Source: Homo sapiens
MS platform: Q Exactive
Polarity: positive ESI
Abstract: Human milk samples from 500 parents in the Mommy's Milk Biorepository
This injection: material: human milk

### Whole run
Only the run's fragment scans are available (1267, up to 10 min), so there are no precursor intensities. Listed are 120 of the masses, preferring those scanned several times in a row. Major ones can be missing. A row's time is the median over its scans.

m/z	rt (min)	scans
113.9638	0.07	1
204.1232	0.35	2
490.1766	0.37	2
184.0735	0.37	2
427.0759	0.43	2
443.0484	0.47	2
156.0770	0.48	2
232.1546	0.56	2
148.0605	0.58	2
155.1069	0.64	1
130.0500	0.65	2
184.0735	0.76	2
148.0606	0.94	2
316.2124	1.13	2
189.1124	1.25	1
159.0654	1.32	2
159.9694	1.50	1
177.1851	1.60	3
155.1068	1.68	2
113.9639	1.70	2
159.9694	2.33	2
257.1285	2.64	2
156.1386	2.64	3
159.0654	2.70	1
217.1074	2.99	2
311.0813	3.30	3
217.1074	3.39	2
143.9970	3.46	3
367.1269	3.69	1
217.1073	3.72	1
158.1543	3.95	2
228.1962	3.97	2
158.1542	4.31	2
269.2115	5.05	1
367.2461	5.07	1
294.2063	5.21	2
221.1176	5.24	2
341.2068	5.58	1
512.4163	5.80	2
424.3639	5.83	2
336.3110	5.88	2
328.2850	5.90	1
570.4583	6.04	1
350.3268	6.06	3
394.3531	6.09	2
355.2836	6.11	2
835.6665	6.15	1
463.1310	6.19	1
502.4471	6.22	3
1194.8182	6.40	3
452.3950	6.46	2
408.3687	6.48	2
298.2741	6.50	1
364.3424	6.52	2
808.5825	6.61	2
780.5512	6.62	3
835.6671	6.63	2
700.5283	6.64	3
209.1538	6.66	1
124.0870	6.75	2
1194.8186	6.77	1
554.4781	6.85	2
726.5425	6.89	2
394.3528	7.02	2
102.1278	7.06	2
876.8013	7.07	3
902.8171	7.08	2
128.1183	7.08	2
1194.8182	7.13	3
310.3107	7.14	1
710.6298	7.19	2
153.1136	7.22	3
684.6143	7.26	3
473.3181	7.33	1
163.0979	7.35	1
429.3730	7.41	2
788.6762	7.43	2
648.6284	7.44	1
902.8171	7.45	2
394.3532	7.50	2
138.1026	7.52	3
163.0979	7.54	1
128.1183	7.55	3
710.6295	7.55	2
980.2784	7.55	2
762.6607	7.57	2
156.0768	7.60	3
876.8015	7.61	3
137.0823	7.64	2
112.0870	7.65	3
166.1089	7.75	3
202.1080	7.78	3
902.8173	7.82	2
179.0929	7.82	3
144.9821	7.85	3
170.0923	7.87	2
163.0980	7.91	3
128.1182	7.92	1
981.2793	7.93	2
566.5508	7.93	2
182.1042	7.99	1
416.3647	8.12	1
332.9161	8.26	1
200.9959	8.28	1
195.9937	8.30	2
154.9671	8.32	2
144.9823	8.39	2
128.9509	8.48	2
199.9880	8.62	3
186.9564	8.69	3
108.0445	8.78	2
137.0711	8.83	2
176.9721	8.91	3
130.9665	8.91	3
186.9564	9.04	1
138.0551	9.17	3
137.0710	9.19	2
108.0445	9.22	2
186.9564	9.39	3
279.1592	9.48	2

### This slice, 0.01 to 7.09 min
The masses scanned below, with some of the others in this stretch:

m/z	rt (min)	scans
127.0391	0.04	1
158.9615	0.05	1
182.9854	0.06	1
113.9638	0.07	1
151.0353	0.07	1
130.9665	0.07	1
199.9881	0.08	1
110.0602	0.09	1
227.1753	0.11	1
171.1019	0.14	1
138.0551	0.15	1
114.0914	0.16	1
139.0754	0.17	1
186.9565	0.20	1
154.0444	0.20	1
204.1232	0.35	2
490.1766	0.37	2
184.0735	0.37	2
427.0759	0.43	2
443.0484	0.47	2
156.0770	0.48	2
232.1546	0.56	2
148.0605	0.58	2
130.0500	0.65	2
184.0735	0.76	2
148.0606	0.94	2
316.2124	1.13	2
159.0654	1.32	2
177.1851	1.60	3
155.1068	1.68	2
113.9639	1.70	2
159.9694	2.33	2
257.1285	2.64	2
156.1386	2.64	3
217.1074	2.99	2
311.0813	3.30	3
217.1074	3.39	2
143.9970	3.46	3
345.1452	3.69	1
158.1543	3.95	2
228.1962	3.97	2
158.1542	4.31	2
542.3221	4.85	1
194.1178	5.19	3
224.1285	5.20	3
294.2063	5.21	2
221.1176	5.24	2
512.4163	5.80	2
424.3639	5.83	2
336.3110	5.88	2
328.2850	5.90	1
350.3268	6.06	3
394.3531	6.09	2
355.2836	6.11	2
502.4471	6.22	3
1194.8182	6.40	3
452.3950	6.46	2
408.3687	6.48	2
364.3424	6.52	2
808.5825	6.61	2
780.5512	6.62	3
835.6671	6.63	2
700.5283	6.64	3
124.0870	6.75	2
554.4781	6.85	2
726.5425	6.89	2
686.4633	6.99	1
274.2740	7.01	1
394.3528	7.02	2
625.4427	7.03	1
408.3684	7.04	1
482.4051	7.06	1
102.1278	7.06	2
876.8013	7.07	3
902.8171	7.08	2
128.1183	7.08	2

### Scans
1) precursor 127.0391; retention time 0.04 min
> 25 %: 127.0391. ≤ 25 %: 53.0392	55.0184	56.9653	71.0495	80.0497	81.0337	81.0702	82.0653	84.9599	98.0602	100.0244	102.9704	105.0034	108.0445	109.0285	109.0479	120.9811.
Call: Ion formula C6H7O3+; adduct and structure open.

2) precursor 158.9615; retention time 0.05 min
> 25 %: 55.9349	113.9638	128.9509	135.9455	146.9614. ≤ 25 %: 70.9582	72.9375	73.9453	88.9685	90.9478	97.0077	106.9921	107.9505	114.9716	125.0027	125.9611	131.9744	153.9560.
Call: Reads as salt cluster ion.

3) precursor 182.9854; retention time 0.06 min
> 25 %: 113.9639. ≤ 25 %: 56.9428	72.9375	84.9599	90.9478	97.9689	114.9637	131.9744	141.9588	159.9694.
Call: Reads as inorganic or metal-containing ion.

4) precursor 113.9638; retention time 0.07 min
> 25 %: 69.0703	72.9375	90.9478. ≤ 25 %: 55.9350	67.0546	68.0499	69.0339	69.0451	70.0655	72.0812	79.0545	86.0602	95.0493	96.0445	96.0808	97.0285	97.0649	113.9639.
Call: Reads as iron adduct ion (FeC2H4NO+).

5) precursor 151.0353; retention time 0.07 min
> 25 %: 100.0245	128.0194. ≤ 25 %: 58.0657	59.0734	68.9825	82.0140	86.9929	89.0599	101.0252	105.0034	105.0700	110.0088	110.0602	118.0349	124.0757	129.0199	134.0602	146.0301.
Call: Reads as magnesium adduct ion (MgC5H7N2O2+). This scan alone may not settle the call.

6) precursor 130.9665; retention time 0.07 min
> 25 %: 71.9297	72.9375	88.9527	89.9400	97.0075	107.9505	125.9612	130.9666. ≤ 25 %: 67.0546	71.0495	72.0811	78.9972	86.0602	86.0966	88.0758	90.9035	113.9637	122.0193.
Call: Reads as iron adduct ion (FeC2H5NO2+).

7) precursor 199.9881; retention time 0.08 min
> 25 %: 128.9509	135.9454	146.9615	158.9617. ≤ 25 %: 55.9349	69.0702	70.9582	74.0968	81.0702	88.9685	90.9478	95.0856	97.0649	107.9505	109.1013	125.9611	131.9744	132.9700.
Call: Reads as inorganic or metal-containing ion.

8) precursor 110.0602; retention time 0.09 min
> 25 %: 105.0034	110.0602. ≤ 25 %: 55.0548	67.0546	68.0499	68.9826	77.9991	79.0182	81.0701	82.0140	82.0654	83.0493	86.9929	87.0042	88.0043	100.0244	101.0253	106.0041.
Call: Ion formula C6H8NO+; adduct and structure open. This scan alone may not settle the call.

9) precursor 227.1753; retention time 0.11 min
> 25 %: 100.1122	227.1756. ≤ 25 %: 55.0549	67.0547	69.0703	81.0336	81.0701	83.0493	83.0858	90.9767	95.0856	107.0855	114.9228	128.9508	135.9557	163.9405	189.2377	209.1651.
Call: Likely formula C12H22N2O2 ([M+H]+, ion C12H23N2O2+).
Fragment ions:
55.0549 C4H7+
67.0547 C5H7+
69.0703 C5H9+
81.0336 C5H5O+
81.0701 C6H9+
83.0493 C5H7O+
83.0858 C6H11+
95.0856 C7H11+
100.1122 C6H14N+
107.0855 C8H11+
209.1651 C12H21N2O+
227.1756 C12H23N2O2+ precursor
Structure candidates for C12H22N2O2 [M+H]+, most likely first:
1,8-diazacyclotetradecane-2,7-dione, O=C1CCCCC(=O)NCCCCCCN1, p=55%
other, p=45%

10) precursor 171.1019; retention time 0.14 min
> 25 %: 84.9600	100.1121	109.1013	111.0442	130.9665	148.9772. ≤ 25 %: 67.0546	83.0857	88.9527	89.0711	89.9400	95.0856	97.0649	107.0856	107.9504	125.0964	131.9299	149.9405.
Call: Likely formula C9H14O3 ([M+H]+, ion C9H15O3+). Some main peaks are unassigned, so the spectrum may be mixed.

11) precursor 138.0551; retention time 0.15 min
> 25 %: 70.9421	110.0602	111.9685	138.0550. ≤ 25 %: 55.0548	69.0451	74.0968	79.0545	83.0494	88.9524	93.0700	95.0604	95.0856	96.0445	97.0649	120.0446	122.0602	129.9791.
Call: Ion formula C7H8NO2+; adduct and structure open.

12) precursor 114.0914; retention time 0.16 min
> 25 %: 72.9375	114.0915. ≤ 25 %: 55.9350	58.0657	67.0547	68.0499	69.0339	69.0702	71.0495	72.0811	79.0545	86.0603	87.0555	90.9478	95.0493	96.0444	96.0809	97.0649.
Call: Likely formula C6H11NO ([M+H]+, ion C6H12NO+).

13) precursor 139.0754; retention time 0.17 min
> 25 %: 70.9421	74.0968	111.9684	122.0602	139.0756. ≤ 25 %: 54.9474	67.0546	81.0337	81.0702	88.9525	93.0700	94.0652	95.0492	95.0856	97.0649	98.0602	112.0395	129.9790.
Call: Likely formula C8H10O2 ([M+H]+, ion C8H11O2+). Some main peaks are unassigned, so the spectrum may be mixed.

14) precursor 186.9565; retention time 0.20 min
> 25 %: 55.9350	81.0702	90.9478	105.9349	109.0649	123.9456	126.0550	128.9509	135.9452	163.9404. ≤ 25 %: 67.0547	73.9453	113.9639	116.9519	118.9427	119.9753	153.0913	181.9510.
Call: Reads as inorganic or metal-containing ion.

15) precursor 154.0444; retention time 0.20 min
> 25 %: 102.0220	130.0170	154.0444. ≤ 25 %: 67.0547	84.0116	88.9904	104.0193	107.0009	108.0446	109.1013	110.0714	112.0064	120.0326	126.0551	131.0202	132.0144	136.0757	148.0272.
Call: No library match. Formula: undetermined. Small ions: 67.0547 C5H7+.

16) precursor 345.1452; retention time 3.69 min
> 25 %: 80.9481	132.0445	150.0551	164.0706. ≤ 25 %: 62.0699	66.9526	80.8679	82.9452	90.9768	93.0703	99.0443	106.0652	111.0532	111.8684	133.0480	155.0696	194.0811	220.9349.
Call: Ion formula C18H21N2O5+; adduct and structure open. Another ion of the same compound would help confirm this.
Fragment ions:
93.0703 C7H9+
99.0443 C5H7O2+
106.0652 C7H8N+
132.0445 C8H6NO+
150.0551 C8H8NO2+
155.0696 C8H11O3+
164.0706 C9H10NO2+
194.0811 C10H12NO3+

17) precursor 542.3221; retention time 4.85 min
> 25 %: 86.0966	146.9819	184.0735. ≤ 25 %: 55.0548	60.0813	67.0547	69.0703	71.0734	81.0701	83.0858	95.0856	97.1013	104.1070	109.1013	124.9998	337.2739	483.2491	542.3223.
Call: Ion formula C26H50NNaO7P+; adduct and structure open. Likely class: Glycerophospholipids.
Fragment ions:
67.0547 C5H7+
81.0701 C6H9+
83.0858 C6H11+
86.0966 C5H12N+
95.0856 C7H11+
104.1070 C5H14NO+
146.9819 C2H5NaO4P+
337.2739 C21H37O3+
483.2491 C23H41NaO7P+
542.3223 C26H50NNaO7P+ precursor

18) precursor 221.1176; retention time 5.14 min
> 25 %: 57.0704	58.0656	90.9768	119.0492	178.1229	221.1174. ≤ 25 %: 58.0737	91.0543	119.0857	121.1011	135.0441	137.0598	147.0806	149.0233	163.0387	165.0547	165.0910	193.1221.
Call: Ion formula C13H17O3+; adduct and structure open.
Fragment ions:
57.0704 C4H9+
91.0543 C7H7+
119.0492 C8H7O+
119.0857 C9H11+
121.1011 C9H13+
135.0441 C8H7O2+
137.0598 C8H9O2+
147.0806 C10H11O+
149.0233 C8H5O3+
163.0387 C9H7O3+
165.0547 C9H9O3+
165.0910 C10H13O2+
193.1221 C12H17O2+
221.1174 C13H17O3+ precursor
Structure candidates for C13H16O3 [M+H]+, most likely first:
pibecarb, CC(C)(C)C(=O)OCC(=O)c1ccccc1, p=15%
CC(C)CC(=O)OC=Cc1ccc(O)cc1 (in silico), p=4%
1-(3,4-dihydroxyphenyl)-4,4-dimethylpent-1-en-3-one, CC(C)(C)C(=O)C=Cc1ccc(O)c(O)c1, p=3%
other, p=78%

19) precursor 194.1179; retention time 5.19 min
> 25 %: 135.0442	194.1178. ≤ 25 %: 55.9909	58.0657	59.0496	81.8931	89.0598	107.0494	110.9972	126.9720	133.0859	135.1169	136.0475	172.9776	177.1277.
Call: Ion formula C11H16NO2+; adduct and structure open.
Fragment ions:
58.0657 C3H8N+
59.0496 C3H7O+
107.0494 C7H7O+
135.0442 C8H7O2+
135.1169 C10H15+
194.1178 C11H16NO2+ precursor
Structure candidates for C11H16NO2 [M]+, most likely first:
(4-carboxyphenyl)methyl-trimethylazanium, C[N+](C)(C)Cc1ccc(C(=O)O)cc1, p=15%
other, p=85%

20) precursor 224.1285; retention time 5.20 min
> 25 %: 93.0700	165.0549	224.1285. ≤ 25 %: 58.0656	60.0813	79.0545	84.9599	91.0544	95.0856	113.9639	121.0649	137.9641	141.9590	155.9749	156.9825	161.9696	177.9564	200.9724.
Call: Ion formula C12H18NO3+; adduct and structure open.
Fragment ions:
58.0656 C3H8N+
60.0813 C3H10N+
79.0545 C6H7+
91.0544 C7H7+
93.0700 C7H9+
95.0856 C7H11+
121.0649 C8H9O+
165.0549 C9H9O3+
224.1285 C12H18NO3+ precursor

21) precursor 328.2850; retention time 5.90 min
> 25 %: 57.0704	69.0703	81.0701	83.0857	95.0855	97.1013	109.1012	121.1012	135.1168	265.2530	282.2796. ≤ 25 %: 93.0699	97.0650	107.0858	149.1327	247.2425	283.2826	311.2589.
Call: Likely formula C19H37NO3 ([M+H]+, ion C19H38NO3+).
Fragment ions:
57.0704 C4H9+
69.0703 C5H9+
81.0701 C6H9+
83.0857 C6H11+
93.0699 C7H9+
95.0855 C7H11+
97.0650 C6H9O+
97.1013 C7H13+
107.0858 C8H11+
109.1012 C8H13+
121.1012 C9H13+
135.1168 C10H15+
149.1327 C11H17+
247.2425 C18H31+
265.2530 C18H33O+
282.2796 C18H36NO+
311.2589 C19H35O3+

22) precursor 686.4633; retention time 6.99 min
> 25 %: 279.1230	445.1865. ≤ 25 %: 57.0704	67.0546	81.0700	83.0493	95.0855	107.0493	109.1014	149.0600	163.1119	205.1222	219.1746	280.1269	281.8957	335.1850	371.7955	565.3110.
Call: Likely formula C40H60O8 ([M+NH4]+, ion C40H64NO8+). Likely class: Benzene and substituted derivatives.
Fragment ions:
57.0704 C4H9+
67.0546 C5H7+
81.0700 C6H9+
83.0493 C5H7O+
95.0855 C7H11+
107.0493 C7H7O+
109.1014 C8H13+
149.0600 C9H9O2+
163.1119 C11H15O+
205.1222 C13H17O2+
219.1746 C15H23O+
279.1230 C15H19O5+
335.1850 C19H27O5+
445.1865 C24H29O8+
Structure candidates for C40H60O8 [M+NH4]+, most likely first:
CC(C)(C)c1cc(CCC(=O)OCC2(COC(=O)CCc3cc(C(C)(C)C)c(O)c(C(C)(C)C)c3)COCOC2)cc(C(C)(C)C)c1O (in silico), p=14%
CC(COC=O)(COC(=O)CCc1cc(C(C)(C)C)c(O)c(C(C)(C)C)c1)COC(=O)CCc1cc(C(C)(C)C)c(O)c(C(C)(C)C)c1, p=5%
other, p=81%

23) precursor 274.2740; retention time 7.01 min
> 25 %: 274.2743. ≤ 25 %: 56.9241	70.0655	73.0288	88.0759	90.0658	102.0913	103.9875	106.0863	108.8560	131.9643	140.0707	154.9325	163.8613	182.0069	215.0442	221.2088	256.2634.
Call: [M+H]+ of C16H35NO2; a weak lead is Lauryldiethanolamine, CCCCCCCCCCCCN(CCO)CCO or something close to it.
Fragment ions:
70.0655 C4H8N+
73.0288 C3H5O2+
88.0759 C4H10NO+
102.0913 C5H12NO+
106.0863 C4H12NO2+
256.2634 C16H34NO+
274.2743 C16H36NO2+ precursor
Structure candidates, most likely first:
Lauryldiethanolamine, CCCCCCCCCCCCN(CCO)CCO as [M+H]+, p=33%
Palmitic acid, CCCCCCCCCCCCCCCC(=O)O as [M+NH4]+, p=27%
other, p=40%

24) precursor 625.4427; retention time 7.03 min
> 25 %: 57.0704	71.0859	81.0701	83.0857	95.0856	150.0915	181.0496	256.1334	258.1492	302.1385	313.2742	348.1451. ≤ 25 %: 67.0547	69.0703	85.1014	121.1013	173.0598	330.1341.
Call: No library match. Formula: undetermined. Small ions: 150.0915 C9H12NO+, 121.1013 C9H13+, 95.0856 C7H11+, 85.1014 C6H13+, 83.0857 C6H11+, 81.0701 C6H9+, 71.0859 C5H11+, 69.0703 C5H9+, 67.0547 C5H7+, 57.0704 C4H9+.

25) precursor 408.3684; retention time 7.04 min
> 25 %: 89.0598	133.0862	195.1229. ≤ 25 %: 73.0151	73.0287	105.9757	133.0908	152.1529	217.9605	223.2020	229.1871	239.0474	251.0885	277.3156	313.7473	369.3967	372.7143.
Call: [M+NH4]+ of C22H46O5; a weak lead is 2-[2-[2-(2-tetradecoxyethoxy)ethoxy]ethoxy]ethanol, CCCCCCCCCCCCCCOCCOCCOCCOCCO or something close to it. Likely class: Organooxygen compounds. This scan alone may not settle the call.
Fragment ions:
73.0287 C3H5O2+
195.1229 C8H19O5+

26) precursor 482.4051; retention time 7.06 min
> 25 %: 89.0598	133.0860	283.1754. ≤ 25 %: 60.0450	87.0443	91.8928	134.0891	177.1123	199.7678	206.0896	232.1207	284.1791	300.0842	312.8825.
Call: Likely formula C25H52O7 ([M+NH4]+, ion C25H56NO7+).
Fragment ions:
87.0443 C4H7O2+
283.1754 C12H27O7+
Structure candidates for C25H52O7 [M+NH4]+, most likely first:
CCCCCCCCCCCCCOCCOCCOCCOCCOCCOCCO, p=27%
CCCCCCCCCCCC(C)OCCOCCOCCOCCOCCOCCO (in silico), p=8%
other, p=65%

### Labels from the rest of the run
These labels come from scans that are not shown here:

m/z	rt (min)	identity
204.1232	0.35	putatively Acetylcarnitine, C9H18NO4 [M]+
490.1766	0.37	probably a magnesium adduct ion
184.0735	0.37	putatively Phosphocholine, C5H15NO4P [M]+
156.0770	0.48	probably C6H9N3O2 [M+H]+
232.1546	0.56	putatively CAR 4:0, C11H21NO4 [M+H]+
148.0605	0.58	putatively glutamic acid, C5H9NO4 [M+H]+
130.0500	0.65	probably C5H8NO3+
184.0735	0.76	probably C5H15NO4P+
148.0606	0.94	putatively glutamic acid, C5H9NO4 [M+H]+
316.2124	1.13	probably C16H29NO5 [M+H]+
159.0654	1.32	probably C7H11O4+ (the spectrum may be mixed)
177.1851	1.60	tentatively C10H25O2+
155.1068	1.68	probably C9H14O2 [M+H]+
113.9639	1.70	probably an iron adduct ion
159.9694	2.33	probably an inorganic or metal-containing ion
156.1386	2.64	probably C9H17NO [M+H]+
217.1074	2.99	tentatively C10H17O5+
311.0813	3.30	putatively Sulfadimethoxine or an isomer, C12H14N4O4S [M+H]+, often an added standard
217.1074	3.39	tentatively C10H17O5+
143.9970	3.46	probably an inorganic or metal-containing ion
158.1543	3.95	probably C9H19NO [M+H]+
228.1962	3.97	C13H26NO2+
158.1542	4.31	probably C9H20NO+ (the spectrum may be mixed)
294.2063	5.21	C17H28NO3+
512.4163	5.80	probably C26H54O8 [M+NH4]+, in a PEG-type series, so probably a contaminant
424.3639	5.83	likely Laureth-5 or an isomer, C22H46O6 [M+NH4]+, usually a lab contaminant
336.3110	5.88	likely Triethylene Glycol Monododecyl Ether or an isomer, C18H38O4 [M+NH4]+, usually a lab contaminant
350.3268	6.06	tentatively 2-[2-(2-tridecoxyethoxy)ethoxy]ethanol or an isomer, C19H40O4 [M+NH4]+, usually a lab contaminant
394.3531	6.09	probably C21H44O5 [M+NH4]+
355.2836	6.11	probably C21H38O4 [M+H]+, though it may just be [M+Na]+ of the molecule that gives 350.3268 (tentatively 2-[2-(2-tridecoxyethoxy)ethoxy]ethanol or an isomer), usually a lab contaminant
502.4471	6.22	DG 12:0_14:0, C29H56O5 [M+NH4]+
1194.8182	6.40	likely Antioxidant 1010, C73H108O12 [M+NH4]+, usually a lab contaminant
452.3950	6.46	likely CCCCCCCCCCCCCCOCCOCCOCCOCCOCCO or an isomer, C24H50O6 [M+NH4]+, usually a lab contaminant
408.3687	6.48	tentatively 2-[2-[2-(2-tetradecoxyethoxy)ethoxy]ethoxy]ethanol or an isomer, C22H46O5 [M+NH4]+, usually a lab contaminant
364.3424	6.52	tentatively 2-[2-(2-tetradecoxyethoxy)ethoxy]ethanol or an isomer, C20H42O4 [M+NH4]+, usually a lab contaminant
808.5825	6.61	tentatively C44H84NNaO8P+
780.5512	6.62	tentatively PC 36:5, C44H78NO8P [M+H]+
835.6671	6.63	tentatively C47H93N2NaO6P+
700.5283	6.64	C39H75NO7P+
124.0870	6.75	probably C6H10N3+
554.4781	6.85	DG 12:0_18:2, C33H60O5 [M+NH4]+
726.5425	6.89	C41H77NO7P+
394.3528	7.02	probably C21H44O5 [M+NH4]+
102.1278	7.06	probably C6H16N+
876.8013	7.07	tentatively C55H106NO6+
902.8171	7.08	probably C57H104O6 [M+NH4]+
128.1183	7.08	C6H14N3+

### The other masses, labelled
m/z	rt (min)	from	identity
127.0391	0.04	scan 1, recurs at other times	probably C6H7O3+ (perhaps background, or a peak's tail)
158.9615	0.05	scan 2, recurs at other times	probably a salt cluster ion (perhaps background, or a peak's tail)
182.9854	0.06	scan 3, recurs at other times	probably an inorganic or metal-containing ion (perhaps background, or a peak's tail)
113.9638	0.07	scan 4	probably an iron adduct ion
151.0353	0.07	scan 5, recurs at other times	probably a magnesium adduct ion (perhaps background, or a peak's tail)
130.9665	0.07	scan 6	probably an iron adduct ion
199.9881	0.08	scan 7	probably an inorganic or metal-containing ion
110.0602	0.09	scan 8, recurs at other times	probably C6H8NO+ (perhaps background, or a peak's tail)
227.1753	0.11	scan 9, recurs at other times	probably C12H22N2O2 [M+H]+ (perhaps background, or a peak's tail)
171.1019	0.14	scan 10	probably C9H14O3 [M+H]+ (the spectrum may be mixed)
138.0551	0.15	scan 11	probably C7H8NO2+
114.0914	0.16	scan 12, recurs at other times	probably C6H11NO [M+H]+ (perhaps background, or a peak's tail)
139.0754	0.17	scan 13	probably C8H10O2 [M+H]+ (the spectrum may be mixed)
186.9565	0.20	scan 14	probably an inorganic or metal-containing ion
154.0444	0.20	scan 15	unlabelled
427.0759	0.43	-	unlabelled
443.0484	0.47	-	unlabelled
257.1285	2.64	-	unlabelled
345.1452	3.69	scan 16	probably C18H21N2O5+
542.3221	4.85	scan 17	C26H50NNaO7P+
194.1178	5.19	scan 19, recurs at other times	C11H16NO2+ (perhaps background, or a peak's tail)
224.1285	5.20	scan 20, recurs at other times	C12H18NO3+ (perhaps background, or a peak's tail)
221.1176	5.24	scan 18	C13H17O3+
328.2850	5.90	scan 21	probably C19H37NO3 [M+H]+
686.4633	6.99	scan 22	probably C40H60O8 [M+NH4]+
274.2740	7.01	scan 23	tentatively Lauryldiethanolamine or an isomer, C16H35NO2 [M+H]+, usually a lab contaminant
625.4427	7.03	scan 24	unlabelled
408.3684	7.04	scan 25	tentatively 2-[2-[2-(2-tetradecoxyethoxy)ethoxy]ethoxy]ethanol or an isomer, C22H46O5 [M+NH4]+, usually a lab contaminant
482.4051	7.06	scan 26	probably C25H52O7 [M+NH4]+